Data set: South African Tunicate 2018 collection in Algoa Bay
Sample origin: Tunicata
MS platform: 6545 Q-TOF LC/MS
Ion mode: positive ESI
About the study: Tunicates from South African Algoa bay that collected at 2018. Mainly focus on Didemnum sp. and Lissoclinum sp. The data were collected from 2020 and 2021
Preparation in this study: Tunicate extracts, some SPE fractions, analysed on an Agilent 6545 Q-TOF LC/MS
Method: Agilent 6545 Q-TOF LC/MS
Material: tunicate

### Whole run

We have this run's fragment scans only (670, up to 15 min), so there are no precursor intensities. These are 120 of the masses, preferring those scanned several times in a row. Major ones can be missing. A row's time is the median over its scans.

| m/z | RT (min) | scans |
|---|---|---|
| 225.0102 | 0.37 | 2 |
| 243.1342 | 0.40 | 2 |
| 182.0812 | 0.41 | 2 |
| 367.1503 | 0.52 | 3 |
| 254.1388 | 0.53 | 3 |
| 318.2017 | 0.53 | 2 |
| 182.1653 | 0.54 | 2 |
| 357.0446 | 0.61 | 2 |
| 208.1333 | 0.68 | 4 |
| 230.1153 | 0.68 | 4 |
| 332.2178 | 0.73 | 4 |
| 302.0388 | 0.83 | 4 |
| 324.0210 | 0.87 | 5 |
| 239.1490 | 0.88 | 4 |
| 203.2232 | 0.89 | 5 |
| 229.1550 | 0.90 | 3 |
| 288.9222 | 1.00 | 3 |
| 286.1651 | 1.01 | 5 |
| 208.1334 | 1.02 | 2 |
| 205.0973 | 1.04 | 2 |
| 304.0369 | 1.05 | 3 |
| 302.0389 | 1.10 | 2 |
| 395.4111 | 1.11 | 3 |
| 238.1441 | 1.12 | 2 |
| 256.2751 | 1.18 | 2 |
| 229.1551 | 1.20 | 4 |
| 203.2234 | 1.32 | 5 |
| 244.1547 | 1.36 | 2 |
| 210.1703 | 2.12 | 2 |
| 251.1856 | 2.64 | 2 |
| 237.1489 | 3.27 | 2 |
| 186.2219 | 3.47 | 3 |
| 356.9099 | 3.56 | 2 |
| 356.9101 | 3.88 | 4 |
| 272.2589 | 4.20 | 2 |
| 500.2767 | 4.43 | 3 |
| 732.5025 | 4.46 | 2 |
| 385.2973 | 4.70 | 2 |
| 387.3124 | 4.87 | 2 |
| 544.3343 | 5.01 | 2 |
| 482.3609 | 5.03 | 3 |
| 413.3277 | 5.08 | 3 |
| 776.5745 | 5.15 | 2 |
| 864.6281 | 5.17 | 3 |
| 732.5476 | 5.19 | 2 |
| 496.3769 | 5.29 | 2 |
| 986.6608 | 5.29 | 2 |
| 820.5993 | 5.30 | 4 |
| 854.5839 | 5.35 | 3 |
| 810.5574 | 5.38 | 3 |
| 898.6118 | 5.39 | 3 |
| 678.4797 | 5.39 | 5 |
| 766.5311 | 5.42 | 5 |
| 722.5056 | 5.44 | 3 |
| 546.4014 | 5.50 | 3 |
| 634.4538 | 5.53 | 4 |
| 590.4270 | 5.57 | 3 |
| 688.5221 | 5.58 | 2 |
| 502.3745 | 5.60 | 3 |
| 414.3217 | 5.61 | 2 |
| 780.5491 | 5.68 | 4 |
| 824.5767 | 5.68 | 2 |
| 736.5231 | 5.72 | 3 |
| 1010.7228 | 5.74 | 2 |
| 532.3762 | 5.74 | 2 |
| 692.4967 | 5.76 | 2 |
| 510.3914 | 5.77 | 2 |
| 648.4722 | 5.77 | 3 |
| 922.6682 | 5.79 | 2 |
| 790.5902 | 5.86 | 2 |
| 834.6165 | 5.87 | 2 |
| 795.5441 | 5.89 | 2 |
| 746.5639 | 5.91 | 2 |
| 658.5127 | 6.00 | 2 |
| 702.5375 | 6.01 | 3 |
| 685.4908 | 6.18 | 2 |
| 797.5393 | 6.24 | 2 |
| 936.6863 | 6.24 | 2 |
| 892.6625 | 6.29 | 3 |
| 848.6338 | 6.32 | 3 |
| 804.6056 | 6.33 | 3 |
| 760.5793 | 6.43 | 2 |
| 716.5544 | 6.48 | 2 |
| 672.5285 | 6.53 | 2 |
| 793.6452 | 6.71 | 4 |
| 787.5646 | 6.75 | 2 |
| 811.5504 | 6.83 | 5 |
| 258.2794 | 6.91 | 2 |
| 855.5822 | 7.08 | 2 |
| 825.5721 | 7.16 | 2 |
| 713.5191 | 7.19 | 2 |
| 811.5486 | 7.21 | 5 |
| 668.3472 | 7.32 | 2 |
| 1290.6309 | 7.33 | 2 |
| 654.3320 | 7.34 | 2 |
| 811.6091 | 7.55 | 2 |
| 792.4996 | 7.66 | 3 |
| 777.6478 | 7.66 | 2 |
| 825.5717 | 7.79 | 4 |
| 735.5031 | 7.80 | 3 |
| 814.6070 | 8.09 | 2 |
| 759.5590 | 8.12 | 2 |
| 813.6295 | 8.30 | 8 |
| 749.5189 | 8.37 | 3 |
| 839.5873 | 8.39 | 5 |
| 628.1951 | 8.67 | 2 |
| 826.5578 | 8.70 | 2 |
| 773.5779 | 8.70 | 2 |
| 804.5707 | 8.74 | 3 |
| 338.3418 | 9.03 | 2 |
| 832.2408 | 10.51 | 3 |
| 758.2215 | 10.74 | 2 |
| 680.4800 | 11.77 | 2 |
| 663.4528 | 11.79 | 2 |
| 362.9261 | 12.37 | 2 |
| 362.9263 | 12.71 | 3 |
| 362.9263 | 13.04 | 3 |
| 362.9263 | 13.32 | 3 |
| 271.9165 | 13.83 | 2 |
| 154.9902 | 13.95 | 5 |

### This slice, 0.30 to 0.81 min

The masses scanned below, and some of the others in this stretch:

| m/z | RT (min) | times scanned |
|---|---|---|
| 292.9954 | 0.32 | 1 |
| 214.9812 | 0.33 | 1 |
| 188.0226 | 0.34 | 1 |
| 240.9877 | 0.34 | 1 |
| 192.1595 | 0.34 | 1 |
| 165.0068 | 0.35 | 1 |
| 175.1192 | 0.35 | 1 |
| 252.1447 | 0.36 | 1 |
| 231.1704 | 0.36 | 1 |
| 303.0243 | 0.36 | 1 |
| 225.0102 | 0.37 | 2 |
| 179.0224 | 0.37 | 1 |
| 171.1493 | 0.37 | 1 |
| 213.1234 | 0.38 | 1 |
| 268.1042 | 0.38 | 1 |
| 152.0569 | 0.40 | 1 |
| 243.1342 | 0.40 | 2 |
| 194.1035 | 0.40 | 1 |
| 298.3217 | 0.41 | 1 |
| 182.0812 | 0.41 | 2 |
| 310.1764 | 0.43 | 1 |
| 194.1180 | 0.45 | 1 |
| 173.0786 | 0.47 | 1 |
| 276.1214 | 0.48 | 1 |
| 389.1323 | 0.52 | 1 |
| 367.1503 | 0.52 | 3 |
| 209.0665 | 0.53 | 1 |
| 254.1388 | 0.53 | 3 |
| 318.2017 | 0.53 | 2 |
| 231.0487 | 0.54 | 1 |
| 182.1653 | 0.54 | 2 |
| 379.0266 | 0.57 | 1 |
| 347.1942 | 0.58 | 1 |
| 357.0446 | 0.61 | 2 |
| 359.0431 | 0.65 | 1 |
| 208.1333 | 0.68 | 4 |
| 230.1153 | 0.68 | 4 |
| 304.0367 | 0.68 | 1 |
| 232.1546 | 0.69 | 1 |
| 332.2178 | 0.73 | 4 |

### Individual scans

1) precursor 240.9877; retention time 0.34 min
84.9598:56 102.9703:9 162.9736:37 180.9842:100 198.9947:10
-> Reads as inorganic or metal-containing ion. This scan alone may not settle the call.

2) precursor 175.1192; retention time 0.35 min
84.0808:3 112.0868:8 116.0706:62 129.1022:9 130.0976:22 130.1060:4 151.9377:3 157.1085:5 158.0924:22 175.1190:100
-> [M+H]+ of C6H14N4O2; best candidate, uncertain: Arginine, NC(N)=NCCCC(N)C(=O)O.
Fragment ions:
175.1190: C6H15N4O2+ (precursor)
158.0924: C6H12N3O2+ (NH3 lost)
157.1085: C6H13N4O+ (H2O lost)
130.0976: C5H12N3O+ (CH3NO lost)
116.0706: C5H10NO2+ (CH5N3 lost)
112.0868: C5H10N3+ (CH5NO2 lost)
84.0808: C5H10N+ (CH5N3O2 lost)
Possible structures for C6H14N4O2 [M+H]+ (probability):
Arginine, NC(N)=NCCCC(N)C(=O)O: 0.56
2-amino-4-[carbamimidoyl(methyl)amino]butanoic acid, CN(CCC(N)C(=O)O)C(=N)N: 0.04
something else: 0.40

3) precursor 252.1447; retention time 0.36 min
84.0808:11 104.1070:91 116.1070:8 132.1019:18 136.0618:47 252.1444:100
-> C10H22NO6+; most likely C10H22NO6 as [M]+. No structure assigned.
Fragment ions:
252.1444: C10H22NO6+ (precursor)
132.1019: C6H14NO2+ (C4H8O4 lost)
116.1070: C6H14NO+ (C4H8O5 lost)
104.1070: C5H14NO+ (C5H8O5 lost)
84.0808: C5H10N+ (C5H12O6 lost)
Possible structures for C10H22NO6 [M]+ (probability):
C[N+](C)(C)CCOC(=O)C(O)C(O)C(O)CO (in silico): 0.20
something else: 0.80

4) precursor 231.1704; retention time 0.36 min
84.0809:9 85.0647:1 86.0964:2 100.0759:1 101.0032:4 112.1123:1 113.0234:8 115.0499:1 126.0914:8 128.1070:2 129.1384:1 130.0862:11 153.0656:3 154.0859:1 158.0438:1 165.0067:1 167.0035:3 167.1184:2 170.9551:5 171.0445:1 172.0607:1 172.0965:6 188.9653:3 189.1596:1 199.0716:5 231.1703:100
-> C11H23N2O3+; most likely C11H22N2O3 as [M+H]+. No structure assigned. Likely class: Carboxylic acids and derivatives.
Fragment ions:
231.1703: C11H23N2O3+ (precursor)
189.1596: C9H21N2O2+ (C2H2O lost)
172.0965: C8H14NO3+ (C3H9N lost)
167.1184: C9H15N2O+
154.0859: C8H12NO2+
130.0862: C6H12NO2+ (C5H11NO lost)
129.1384: C7H17N2+ (C4H6O3 lost)
128.1070: C7H14NO+ (C4H9NO2 lost)
126.0914: C7H12NO+ (C4H11NO2 lost)
115.0499: C4H7N2O2+ (C7H16O lost)
113.0234: C5H5O3+
112.1123: C7H14N+ (C4H9NO3 lost)
100.0759: C5H10NO+ (C6H13NO2 lost)
86.0964: C5H12N+ (C6H11NO3 lost)
85.0647: C5H9O+ (C6H14N2O2 lost)
84.0809: C5H10N+ (C6H13NO3 lost)

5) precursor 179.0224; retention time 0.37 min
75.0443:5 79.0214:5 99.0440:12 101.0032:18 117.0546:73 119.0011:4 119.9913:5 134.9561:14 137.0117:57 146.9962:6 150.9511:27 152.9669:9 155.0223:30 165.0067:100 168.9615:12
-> Mass differences fit C2H2O to 137.0117. Fragments with one fitting formula: 99.0440 C5H7O2+, 75.0443 C3H7O2+.

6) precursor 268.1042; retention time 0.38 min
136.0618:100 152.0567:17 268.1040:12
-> [M+H]+ of C10H13N5O4; best candidate, uncertain: Adenosine, Nc1ncnc2c1ncn2C1OC(CO)C(O)C1O.
Fragment ions:
268.1040: C10H14N5O4+ (precursor)
152.0567: C5H6N5O+ (C5H8O3 lost)
136.0618: C5H6N5+ (C5H8O4 lost)
Possible structures for C10H13N5O4 [M+H]+ (probability):
Adenosine, Nc1ncnc2c1ncn2C1OC(CO)C(O)C1O: 0.65
something else: 0.35

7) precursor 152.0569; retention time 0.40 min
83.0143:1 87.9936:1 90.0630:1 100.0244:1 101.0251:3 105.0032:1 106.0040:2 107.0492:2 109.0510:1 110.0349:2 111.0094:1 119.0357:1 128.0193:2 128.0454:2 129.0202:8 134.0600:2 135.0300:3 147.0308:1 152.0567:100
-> Composition C5H6N5O+; not identified further.

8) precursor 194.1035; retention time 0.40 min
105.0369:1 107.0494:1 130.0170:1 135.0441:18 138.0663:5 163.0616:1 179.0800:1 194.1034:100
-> Tentative composition C8H12N5O+.

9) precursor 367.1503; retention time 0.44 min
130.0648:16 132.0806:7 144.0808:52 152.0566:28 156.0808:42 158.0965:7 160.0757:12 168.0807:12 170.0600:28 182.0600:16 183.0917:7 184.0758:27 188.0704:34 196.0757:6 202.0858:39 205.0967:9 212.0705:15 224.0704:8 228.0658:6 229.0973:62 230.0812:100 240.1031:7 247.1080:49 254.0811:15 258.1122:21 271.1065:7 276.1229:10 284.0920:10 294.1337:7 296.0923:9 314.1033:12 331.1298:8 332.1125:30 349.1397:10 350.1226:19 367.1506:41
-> Likely 1-beta-D-Glucopyranosyl-L-tryptophan, NC(Cc1cn(C2OC(CO)C(O)C(O)C2O)c2ccccc12)C(=O)O or a close isomer (C17H22N2O7, [M+H]+).
Fragment ions:
367.1506: C17H23N2O7+ (precursor)
350.1226: C17H20NO7+ (NH3 lost)
349.1397: C17H21N2O6+ (H2O lost)
332.1125: C17H18NO6+ (H2O + NH3 lost)
331.1298: C17H19N2O5+ (2 H2O lost)
314.1033: C17H16NO5+ (2 H2O + NH3 lost)
296.0923: C17H14NO4+
294.1337: C15H20NO5+ (C2H3NO2 lost)
284.0920: C16H14NO4+
276.1229: C15H18NO4+ (C2H5NO3 lost)
271.1065: C15H15N2O3+
258.1122: C15H16NO3+ (C2H7NO4 lost)
254.0811: C15H12NO3+
247.1080: C13H15N2O3+ (C4H8O4 lost)
230.0812: C13H12NO3+ (C4H11NO4 lost)
229.0973: C13H13N2O2+ (C4H10O5 lost)
224.0704: C14H10NO2+
205.0967: C11H13N2O2+ (C6H10O5 lost)
202.0858: C12H12NO2+ (C5H11NO5 lost)
196.0757: C13H10NO+
188.0704: C11H10NO2+ (C6H13NO5 lost)
184.0758: C12H10NO+ (C5H13NO6 lost)
183.0917: C12H11N2+ (C5H12O7 lost)
182.0600: C12H8NO+
170.0600: C11H8NO+ (C6H15NO6 lost)
168.0807: C12H10N+ (C5H13NO7 lost)
160.0757: C10H10NO+
158.0965: C11H12N+
156.0808: C11H10N+
144.0808: C10H10N+
132.0806: C9H10N+
130.0648: C9H8N+

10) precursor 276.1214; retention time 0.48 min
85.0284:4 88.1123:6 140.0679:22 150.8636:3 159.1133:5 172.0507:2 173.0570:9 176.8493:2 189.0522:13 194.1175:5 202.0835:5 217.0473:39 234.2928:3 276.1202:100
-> Tentative composition C13H19NNaO4+.
Fragment ions:
276.1202: C13H19NNaO4+ (precursor)
217.0473: C10H10NaO4+ (C3H9N lost)
202.0835: C10H13NNaO2+ (C3H6O2 lost)
194.1175: C11H16NO2+ (C2H3NaO2 lost)
189.0522: C9H10NaO3+ (C4H9NO lost)
173.0570: C9H10NaO2+ (C4H9NO2 lost)
140.0679: C5H11NNaO2+ (C8H8O2 lost)
88.1123: C5H14N+ (C8H5NaO4 lost)
85.0284: C4H5O2+ (C9H14NNaO2 lost)

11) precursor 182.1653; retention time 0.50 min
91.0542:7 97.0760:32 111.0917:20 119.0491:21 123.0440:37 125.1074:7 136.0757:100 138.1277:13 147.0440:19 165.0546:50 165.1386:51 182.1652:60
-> Composition C10H20N3+; not identified further. This scan alone may not settle the call. Much of the strong signal is not assigned to this ion.

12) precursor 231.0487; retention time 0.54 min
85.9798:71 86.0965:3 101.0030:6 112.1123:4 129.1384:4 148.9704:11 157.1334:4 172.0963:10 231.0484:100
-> Reads as inorganic or metal-containing ion.

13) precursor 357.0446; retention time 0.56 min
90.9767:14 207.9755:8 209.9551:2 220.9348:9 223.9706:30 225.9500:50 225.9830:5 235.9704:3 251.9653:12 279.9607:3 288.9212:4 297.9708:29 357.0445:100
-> Tentative composition C14H18BrN2O4+.
Fragment ions:
357.0445: C14H18BrN2O4+ (precursor)
297.9708: C11H9BrNO4+ (C3H9N lost)
279.9607: C11H7BrNO3+
251.9653: C10H7BrNO2+ (C4H11NO2 lost)
235.9704: C10H7BrNO+ (C4H11NO3 lost)
225.9500: C8H5BrNO2+ (C6H13NO2 lost)
223.9706: C9H7BrNO+ (C5H11NO3 lost)
209.9551: C8H5BrNO+ (C6H13NO3 lost)
207.9755: C9H7BrN+ (C5H11NO4 lost)

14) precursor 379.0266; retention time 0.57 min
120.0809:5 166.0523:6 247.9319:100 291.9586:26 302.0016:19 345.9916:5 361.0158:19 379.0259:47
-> Tentative composition C14H17BrN2NaO4+. This ion alone may not settle the call.
Fragment ions:
379.0259: C14H17BrN2NaO4+ (precursor)
361.0158: C14H15BrN2NaO3+ (H2O lost)
302.0016: C11H13BrNO4+ (C3H4NNa lost)
291.9586: C10H8BrNNaO3+ (C4H9NO lost)
247.9319: C8H4BrNNaO2+ (C6H13NO2 lost)
120.0809: C8H10N+

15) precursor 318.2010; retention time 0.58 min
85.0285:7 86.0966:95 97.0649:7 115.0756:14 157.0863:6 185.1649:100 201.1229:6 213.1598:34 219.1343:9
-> Tentatively Ile-Ser-Val, CCC(C)C(N)C(=O)NC(CO)C(=O)NC(C(=O)O)C(C)C or a related isomer (C14H27N3O5, [M+H]+). Likely class: Polypeptides.
Fragment ions:
219.1343: C9H19N2O4+ (C5H9NO lost)
213.1598: C11H21N2O2+ (C3H7NO3 lost)
201.1229: C9H17N2O3+ (C5H11NO2 lost)
185.1649: C10H21N2O+ (C4H7NO4 lost)
157.0863: C8H13O3+ (C6H15N3O2 lost)
115.0756: C6H11O2+
97.0649: C6H9O+
86.0966: C5H12N+
85.0285: C4H5O2+

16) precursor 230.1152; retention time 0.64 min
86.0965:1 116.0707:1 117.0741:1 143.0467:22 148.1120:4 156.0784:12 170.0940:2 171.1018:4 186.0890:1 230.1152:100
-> C12H17NNaO2+; most likely C12H17NO2 as [M+Na]+. No structure assigned.
Fragment ions:
230.1152: C12H17NNaO2+ (precursor)
186.0890: C10H13NNaO+ (C2H4O lost)
171.1018: C10H14NNa+•
170.0940: C10H13NNa+ (C2H4O2 lost)
156.0784: C9H11NNa+ (C3H6O2 lost)
148.1120: C10H14N+ (C2H3NaO2 lost)
143.0467: C8H8NaO+ (C4H9NO lost)
116.0707: C5H10NO2+ (C7H7Na lost)
86.0965: C5H12N+ (C7H5NaO2 lost)

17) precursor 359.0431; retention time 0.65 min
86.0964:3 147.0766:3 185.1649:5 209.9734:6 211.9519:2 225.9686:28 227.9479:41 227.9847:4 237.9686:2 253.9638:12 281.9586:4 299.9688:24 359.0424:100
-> Reads as inorganic or metal-containing ion.

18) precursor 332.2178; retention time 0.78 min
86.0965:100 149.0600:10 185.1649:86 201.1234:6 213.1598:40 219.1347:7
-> Tentatively Leu-Val-Thr, CC(C)CC(N)C(=O)NC(C(=O)NC(C(=O)O)C(C)O)C(C)C or a related isomer (C15H29N3O5, [M+H]+).
Fragment ions:
219.1347: C9H19N2O4+ (C6H11NO lost)
213.1598: C11H21N2O2+ (C4H9NO3 lost)
201.1234: C9H17N2O3+ (C6H13NO2 lost)
185.1649: C10H21N2O+ (C5H9NO4 lost)
149.0600: C9H9O2+
86.0965: C5H12N+
Possible structures for C15H29N3O5 [M+H]+ (probability):
Leu-Val-Thr, CC(C)CC(N)C(=O)NC(C(=O)NC(C(=O)O)C(C)O)C(C)C: 0.09
Val-Leu-Thr, CC(C)CC(NC(=O)C(N)C(C)C)C(=O)NC(C(=O)O)C(C)O: 0.05
Ile-Val-Thr, CCC(C)C(N)C(=O)NC(C(=O)NC(C(=O)O)C(C)O)C(C)C: 0.04
something else: 0.82

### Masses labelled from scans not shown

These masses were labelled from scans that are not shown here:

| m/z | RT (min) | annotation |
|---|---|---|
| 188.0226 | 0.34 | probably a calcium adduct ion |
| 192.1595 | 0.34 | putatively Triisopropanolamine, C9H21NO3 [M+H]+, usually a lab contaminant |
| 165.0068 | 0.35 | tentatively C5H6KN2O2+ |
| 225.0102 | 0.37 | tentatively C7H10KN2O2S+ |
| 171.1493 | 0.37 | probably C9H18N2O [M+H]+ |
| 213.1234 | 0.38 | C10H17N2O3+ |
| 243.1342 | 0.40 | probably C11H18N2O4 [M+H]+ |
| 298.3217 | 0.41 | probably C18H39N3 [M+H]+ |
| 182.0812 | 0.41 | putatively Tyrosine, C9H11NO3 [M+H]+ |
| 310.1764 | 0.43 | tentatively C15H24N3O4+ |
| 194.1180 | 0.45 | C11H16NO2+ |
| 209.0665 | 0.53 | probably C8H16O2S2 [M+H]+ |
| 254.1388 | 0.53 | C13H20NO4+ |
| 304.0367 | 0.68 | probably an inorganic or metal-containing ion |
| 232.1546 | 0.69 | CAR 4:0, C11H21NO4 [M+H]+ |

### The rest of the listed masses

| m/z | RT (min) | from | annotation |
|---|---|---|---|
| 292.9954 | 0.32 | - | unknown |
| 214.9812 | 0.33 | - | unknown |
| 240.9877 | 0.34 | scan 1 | probably an inorganic or metal-containing ion |
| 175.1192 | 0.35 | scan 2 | tentatively Arginine, C6H14N4O2 [M+H]+ |
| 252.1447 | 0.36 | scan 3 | probably C10H22NO6 [M]+ |
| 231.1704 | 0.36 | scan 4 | probably C11H22N2O3 [M+H]+ |
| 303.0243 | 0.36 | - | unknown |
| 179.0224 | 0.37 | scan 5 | unknown |
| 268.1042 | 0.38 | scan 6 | tentatively Adenosine, C10H13N5O4 [M+H]+ |
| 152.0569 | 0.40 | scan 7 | probably C5H6N5O+ |
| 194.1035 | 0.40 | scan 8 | tentatively C8H12N5O+ |
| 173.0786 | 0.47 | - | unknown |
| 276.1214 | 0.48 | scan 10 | tentatively C13H19NNaO4+ |
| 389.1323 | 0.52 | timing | probably [M+Na]+ of the molecule that gives 367.1503 (likely 1-beta-D-Glucopyranosyl-L-tryptophan or an isomer) |
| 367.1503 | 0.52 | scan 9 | likely 1-beta-D-Glucopyranosyl-L-tryptophan or an isomer, C17H22N2O7 [M+H]+ |
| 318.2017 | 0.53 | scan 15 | tentatively Ile-Ser-Val or an isomer, C14H27N3O5 [M+H]+ |
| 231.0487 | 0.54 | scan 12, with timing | probably [M+Na]+ of the molecule that gives 209.0665 (C8H16O2S2) |
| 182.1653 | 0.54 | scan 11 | probably C10H20N3+ (the spectrum may be mixed) |
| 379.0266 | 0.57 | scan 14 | tentatively C14H17BrN2NaO4+ |
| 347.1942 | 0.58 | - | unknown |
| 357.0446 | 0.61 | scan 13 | tentatively C14H18BrN2O4+ |
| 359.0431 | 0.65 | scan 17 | probably an inorganic or metal-containing ion |
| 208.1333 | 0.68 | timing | probably [M+H]+ of the molecule that gives 230.1153 (C12H17NO2) |
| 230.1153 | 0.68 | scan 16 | probably C12H17NO2 [M+Na]+ |
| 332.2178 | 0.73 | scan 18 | tentatively Leu-Val-Thr or an isomer, C15H29N3O5 [M+H]+ |

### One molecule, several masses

- At 0.52 min, 2 masses probably come from one molecule, likely 1-beta-D-Glucopyranosyl-L-tryptophan or an isomer (C17H22N2O7): 367.1503 [M+H]+ and 389.1323 [M+Na]+.
- At 0.53 min, 2 masses probably come from one molecule, C8H16O2S2: 209.0665 [M+H]+ and 231.0487 [M+Na]+.
- At 0.68 min, 2 masses probably come from one molecule, C12H17NO2: 230.1153 [M+Na]+ and 208.1333 [M+H]+.